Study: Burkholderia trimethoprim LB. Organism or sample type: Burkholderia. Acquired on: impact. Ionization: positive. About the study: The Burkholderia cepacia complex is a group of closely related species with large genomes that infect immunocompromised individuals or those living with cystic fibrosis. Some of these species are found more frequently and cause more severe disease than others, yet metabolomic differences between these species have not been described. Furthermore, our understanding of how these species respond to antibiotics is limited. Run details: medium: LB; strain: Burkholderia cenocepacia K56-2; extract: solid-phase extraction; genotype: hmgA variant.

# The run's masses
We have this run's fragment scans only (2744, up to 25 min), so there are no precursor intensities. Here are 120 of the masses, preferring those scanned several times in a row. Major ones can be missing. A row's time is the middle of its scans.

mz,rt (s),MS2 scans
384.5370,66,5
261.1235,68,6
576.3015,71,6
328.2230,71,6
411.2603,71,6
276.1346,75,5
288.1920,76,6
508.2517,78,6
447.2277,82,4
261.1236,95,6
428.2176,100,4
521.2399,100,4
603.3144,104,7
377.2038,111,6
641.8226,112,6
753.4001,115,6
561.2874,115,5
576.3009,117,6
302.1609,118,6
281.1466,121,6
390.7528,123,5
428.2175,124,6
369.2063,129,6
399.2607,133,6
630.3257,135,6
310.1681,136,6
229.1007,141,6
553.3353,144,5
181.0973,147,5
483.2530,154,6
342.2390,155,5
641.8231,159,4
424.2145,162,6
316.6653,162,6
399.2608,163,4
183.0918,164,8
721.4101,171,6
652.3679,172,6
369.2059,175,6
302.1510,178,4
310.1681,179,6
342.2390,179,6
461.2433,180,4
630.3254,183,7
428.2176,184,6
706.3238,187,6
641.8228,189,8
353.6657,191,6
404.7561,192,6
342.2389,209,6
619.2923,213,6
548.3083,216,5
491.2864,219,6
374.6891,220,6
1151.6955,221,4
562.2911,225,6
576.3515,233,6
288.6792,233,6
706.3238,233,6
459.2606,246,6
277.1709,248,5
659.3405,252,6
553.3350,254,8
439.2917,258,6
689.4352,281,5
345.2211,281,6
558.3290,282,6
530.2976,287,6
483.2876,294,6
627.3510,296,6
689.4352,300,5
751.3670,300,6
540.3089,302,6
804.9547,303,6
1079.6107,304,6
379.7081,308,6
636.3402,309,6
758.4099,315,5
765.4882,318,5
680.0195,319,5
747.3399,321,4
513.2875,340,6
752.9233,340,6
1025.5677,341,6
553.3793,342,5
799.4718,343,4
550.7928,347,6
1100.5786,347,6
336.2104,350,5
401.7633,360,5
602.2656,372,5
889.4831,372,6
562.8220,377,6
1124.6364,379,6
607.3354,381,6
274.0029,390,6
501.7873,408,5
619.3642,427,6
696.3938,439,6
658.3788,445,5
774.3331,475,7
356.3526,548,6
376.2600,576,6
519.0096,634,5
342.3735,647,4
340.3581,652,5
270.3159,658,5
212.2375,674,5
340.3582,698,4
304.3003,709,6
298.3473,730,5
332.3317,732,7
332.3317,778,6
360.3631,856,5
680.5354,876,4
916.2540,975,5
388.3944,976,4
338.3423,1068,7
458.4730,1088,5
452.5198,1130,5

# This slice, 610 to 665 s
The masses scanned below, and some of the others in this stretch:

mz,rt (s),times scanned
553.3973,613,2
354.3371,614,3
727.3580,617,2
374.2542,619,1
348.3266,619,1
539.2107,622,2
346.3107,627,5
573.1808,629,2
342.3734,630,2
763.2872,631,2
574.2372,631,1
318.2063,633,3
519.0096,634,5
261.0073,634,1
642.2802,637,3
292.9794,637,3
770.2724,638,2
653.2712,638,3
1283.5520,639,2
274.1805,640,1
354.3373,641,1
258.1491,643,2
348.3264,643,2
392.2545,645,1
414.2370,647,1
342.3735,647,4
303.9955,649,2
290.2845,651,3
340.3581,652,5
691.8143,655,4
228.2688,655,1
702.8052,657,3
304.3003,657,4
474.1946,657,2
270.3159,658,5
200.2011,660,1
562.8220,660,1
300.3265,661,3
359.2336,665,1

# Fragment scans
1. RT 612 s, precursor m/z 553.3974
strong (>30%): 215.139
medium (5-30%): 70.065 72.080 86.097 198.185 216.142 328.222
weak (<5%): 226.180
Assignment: Fragment formulas: 328.222 C16H30N3O4+, 215.139 C10H19N2O3+, 86.097 C5H12N+, 70.065 C4H8N+. Likely formula C29H52N4O6 ([M+H]+, ion C29H53N4O6+). (p = 0.91) Likely class: Polypeptides.

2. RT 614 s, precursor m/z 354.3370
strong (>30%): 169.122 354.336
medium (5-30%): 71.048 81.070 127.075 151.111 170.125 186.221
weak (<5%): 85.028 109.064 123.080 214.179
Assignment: Ion formula probably C22H44NO2+. (p = 0.81)

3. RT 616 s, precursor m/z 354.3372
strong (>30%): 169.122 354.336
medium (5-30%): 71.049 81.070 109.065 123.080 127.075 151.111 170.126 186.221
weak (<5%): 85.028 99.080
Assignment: Ion formula probably C22H44NO2+. (p = 0.81)

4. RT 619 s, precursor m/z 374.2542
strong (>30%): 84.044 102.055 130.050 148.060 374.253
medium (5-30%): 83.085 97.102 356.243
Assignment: Likely formula C19H35NO6 ([M+H]+, ion C19H36NO6+). (p = 0.99). Likely class: Carboxylic acids and derivatives.
Possible structures for C19H35NO6 [M+H]+ (probability):
  3-hydroxytetradecanoyl glutamic acid, CCCCCCCCCCCC(O)CC(=O)NC(CCC(=O)O)C(=O)O (in silico) 0.12
  none of these 0.88

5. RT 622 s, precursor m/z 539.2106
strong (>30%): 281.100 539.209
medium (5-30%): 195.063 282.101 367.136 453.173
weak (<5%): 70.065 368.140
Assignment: Composition C24H36NaO12+; not identified further. (p = 1.00)

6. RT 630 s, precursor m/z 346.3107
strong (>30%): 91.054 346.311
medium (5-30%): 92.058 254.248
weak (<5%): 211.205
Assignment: Assigned ions: 254.248 C16H32NO+, 211.205 C14H27O+, 91.054 C7H7+. Likely formula C23H40NO ([M]+, ion C23H40NO+). (p = 0.89). Likely class: Benzene and substituted derivatives.
Possible structures for C23H40NO [M]+ (probability):
  CC(=O)CCCCCCCCCCCC[N+](C)(C)Cc1ccccc1 0.06
  CCCCCCCCCCCC(=O)CC[N+](C)(C)Cc1ccccc1 (in silico) 0.04
  CCCCCCCCC(=O)CCCCC[N+](C)(C)Cc1ccccc1 (in silico) 0.03
  none of these 0.87

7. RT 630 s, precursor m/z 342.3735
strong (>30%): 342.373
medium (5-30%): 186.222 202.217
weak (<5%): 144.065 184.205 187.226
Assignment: Peaks explained: 202.217 C12H28NO+, 186.222 C12H28N+. Likely formula C22H48NO ([M]+, ion C22H48NO+). (p = 0.92).
Possible structures for C22H48NO [M]+ (probability):
  CCCCCCCCCC[N+](C)(C)CCCCCCCCCCO (in silico) 0.21
  none of these 0.79

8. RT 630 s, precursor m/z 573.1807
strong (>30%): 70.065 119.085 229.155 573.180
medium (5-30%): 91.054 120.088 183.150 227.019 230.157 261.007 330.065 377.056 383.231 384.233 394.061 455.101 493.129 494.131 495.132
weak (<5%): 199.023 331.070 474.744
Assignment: Precursor loses C6H6 to 495.132. Small ions: 119.085 C9H11+, 91.054 C7H7+, 70.065 C4H8N+. Commonly read as 91.054 (benzyl or tropylium), 70.065 (proline immonium), though other structures fit.

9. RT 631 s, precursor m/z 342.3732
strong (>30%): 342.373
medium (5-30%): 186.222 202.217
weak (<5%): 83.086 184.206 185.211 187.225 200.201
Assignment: Composition C22H48NO+; not identified further. (p = 1.00)

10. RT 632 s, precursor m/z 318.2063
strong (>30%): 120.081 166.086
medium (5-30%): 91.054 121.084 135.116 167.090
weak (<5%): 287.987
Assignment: Composition C19H28NO3+; not identified further. (p = 1.00) Likely class: Carboxylic acids and derivatives.

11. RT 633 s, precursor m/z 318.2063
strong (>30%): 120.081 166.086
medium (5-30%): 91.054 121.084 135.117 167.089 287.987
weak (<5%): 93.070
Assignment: Composition C19H28NO3+; not identified further. (p = 1.00) Likely class: Carboxylic acids and derivatives.

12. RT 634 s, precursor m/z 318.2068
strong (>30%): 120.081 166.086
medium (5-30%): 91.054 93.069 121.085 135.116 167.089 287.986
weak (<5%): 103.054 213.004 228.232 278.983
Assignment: Composition C19H28NO3+; not identified further. (p = 1.00)

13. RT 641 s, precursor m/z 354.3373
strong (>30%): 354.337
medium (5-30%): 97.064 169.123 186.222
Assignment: Fragments: 186.222 C12H28N+, 169.123 C10H17O2+, 97.064 C6H9O+. Composition C22H44NO2+; not identified further. (p = 0.98).
Possible structures for C22H43NO2 [M+H]+ (probability):
  N-dodecyl-10-oxodecanamide, CCCCCCCCCCCCNC(=O)CCCCCCCCC=O 0.28
  9-(dihexylamino)-2-methylidenenonanoic acid, C=C(CCCCCCCN(CCCCCC)CCCCCC)C(=O)O 0.06
  none of these 0.66

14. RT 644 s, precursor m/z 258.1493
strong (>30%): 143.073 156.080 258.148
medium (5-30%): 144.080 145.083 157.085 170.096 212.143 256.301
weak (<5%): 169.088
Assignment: Peaks explained: 156.080 C11H10N+, 144.080 C10H10N+. Likely formula C16H19NO2 ([M+H]+, ion C16H20NO2+). (p = 0.98). Likely class: Carboxylic acids and derivatives.
Possible structures for C16H19NO2 [M+H]+ (probability):
  4-methyl-2-(naphthalen-2-ylamino)pentanoic acid, CC(C)CC(Nc1ccc2ccccc2c1)C(=O)O 0.15
  none of these 0.85

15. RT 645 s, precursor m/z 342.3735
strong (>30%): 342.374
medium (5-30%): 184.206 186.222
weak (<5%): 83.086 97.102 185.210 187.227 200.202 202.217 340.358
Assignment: Likely formula C22H48NO ([M]+, ion C22H48NO+). (p = 0.91).
Possible structures for C22H48NO [M]+ (probability):
  CCCCCCCCCC[N+](C)(C)CCCCCCCCCCO (in silico) 0.21
  none of these 0.79

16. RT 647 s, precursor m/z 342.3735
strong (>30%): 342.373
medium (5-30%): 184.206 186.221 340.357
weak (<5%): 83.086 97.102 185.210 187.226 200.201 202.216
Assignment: Likely formula C22H48NO ([M]+, ion C22H48NO+). (p = 0.93).
Possible structures for C22H48NO [M]+ (probability):
  CCCCCCCCCC[N+](C)(C)CCCCCCCCCCO (in silico) 0.22
  none of these 0.78

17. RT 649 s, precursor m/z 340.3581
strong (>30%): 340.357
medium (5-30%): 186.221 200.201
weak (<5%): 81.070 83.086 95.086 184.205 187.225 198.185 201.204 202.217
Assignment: Likely formula C22H46NO ([M]+, ion C22H46NO+). (p = 0.95).
Possible structures for C22H46NO [M]+ (probability):
  CCCCCCCCCC[N+](C)(C)CCCCCCCCC(C)=O (in silico) 0.21
  none of these 0.79

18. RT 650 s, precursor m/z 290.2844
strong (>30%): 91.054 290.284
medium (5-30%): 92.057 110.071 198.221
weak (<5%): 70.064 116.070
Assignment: Fragments: 198.221 C13H28N+, 91.054 C7H7+, 70.064 C4H8N+. [M]+ of C20H36N; probably benzyl-dimethyl-undecylazanium, CCCCCCCCCCC[N+](C)(C)Cc1ccccc1 or a near isomer. (p = 0.72) Likely class: Benzene and substituted derivatives.

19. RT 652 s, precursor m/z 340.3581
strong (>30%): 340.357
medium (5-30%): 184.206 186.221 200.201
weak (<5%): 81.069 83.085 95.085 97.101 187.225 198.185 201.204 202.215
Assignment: Likely formula C22H46NO ([M]+, ion C22H46NO+). (p = 0.95).
Possible structures for C22H46NO [M]+ (probability):
  CCCCCCCCCC[N+](C)(C)CCCCCCCCC(C)=O (in silico) 0.21
  none of these 0.79

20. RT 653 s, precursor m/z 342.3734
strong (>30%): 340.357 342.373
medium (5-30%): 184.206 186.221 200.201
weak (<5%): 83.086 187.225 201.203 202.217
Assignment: Likely formula C22H48NO ([M]+, ion C22H48NO+).

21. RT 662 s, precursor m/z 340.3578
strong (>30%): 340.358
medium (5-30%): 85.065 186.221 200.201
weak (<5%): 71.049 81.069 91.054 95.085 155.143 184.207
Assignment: Likely formula C22H46NO ([M]+, ion C22H46NO+). (p = 0.89).
Possible structures for C22H46NO [M]+ (probability):
  CCCCCCCCCC[N+](C)(C)CCCCCCCCC(C)=O (in silico) 0.19
  none of these 0.81

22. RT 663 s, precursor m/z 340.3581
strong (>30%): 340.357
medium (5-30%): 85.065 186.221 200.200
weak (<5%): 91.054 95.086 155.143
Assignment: Fragments: 200.200 C12H26NO+, 186.221 C12H28N+. Likely formula C22H46NO ([M]+, ion C22H46NO+). (p = 0.89).
Possible structures for C22H46NO [M]+ (probability):
  CCCCCCCCCC[N+](C)(C)CCCCCCCCC(C)=O (in silico) 0.19
  none of these 0.81

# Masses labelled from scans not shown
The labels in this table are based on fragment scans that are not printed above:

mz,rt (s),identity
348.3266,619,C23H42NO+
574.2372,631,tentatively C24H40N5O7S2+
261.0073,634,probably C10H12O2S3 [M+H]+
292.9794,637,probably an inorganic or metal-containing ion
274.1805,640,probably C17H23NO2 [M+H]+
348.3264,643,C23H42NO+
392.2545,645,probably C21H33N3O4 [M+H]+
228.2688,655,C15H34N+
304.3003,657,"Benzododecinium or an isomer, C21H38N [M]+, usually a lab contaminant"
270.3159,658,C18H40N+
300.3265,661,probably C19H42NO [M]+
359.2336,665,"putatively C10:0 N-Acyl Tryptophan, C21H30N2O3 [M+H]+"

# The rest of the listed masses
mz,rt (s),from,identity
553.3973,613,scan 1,probably C29H52N4O6 [M+H]+
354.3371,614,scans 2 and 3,tentatively C22H44NO2+
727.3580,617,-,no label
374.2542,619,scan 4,probably C19H35NO6 [M+H]+
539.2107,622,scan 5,C24H36NaO12+
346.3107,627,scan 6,probably C23H40NO [M]+
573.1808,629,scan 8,no label
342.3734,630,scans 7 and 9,probably C22H48NO [M]+
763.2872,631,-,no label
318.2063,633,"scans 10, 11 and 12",C19H28NO3+
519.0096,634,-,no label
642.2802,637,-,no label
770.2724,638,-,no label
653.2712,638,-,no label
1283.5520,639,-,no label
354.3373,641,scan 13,C22H44NO2+
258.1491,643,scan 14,probably C16H19NO2 [M+H]+
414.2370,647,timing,probably [M+Na]+ of the molecule that gives 392.2545 (C21H33N3O4)
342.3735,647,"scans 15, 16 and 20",probably C22H48NO [M]+
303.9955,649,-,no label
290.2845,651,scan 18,"likely benzyl-dimethyl-undecylazanium or an isomer, C20H36N [M]+, usually a lab contaminant"
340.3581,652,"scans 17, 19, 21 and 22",probably C22H46NO [M]+
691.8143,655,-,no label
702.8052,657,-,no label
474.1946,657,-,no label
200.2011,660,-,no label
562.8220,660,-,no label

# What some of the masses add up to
- At 645 s, 2 masses probably come from one molecule, C21H33N3O4: 392.2545 [M+H]+ and 414.2370 [M+Na]+.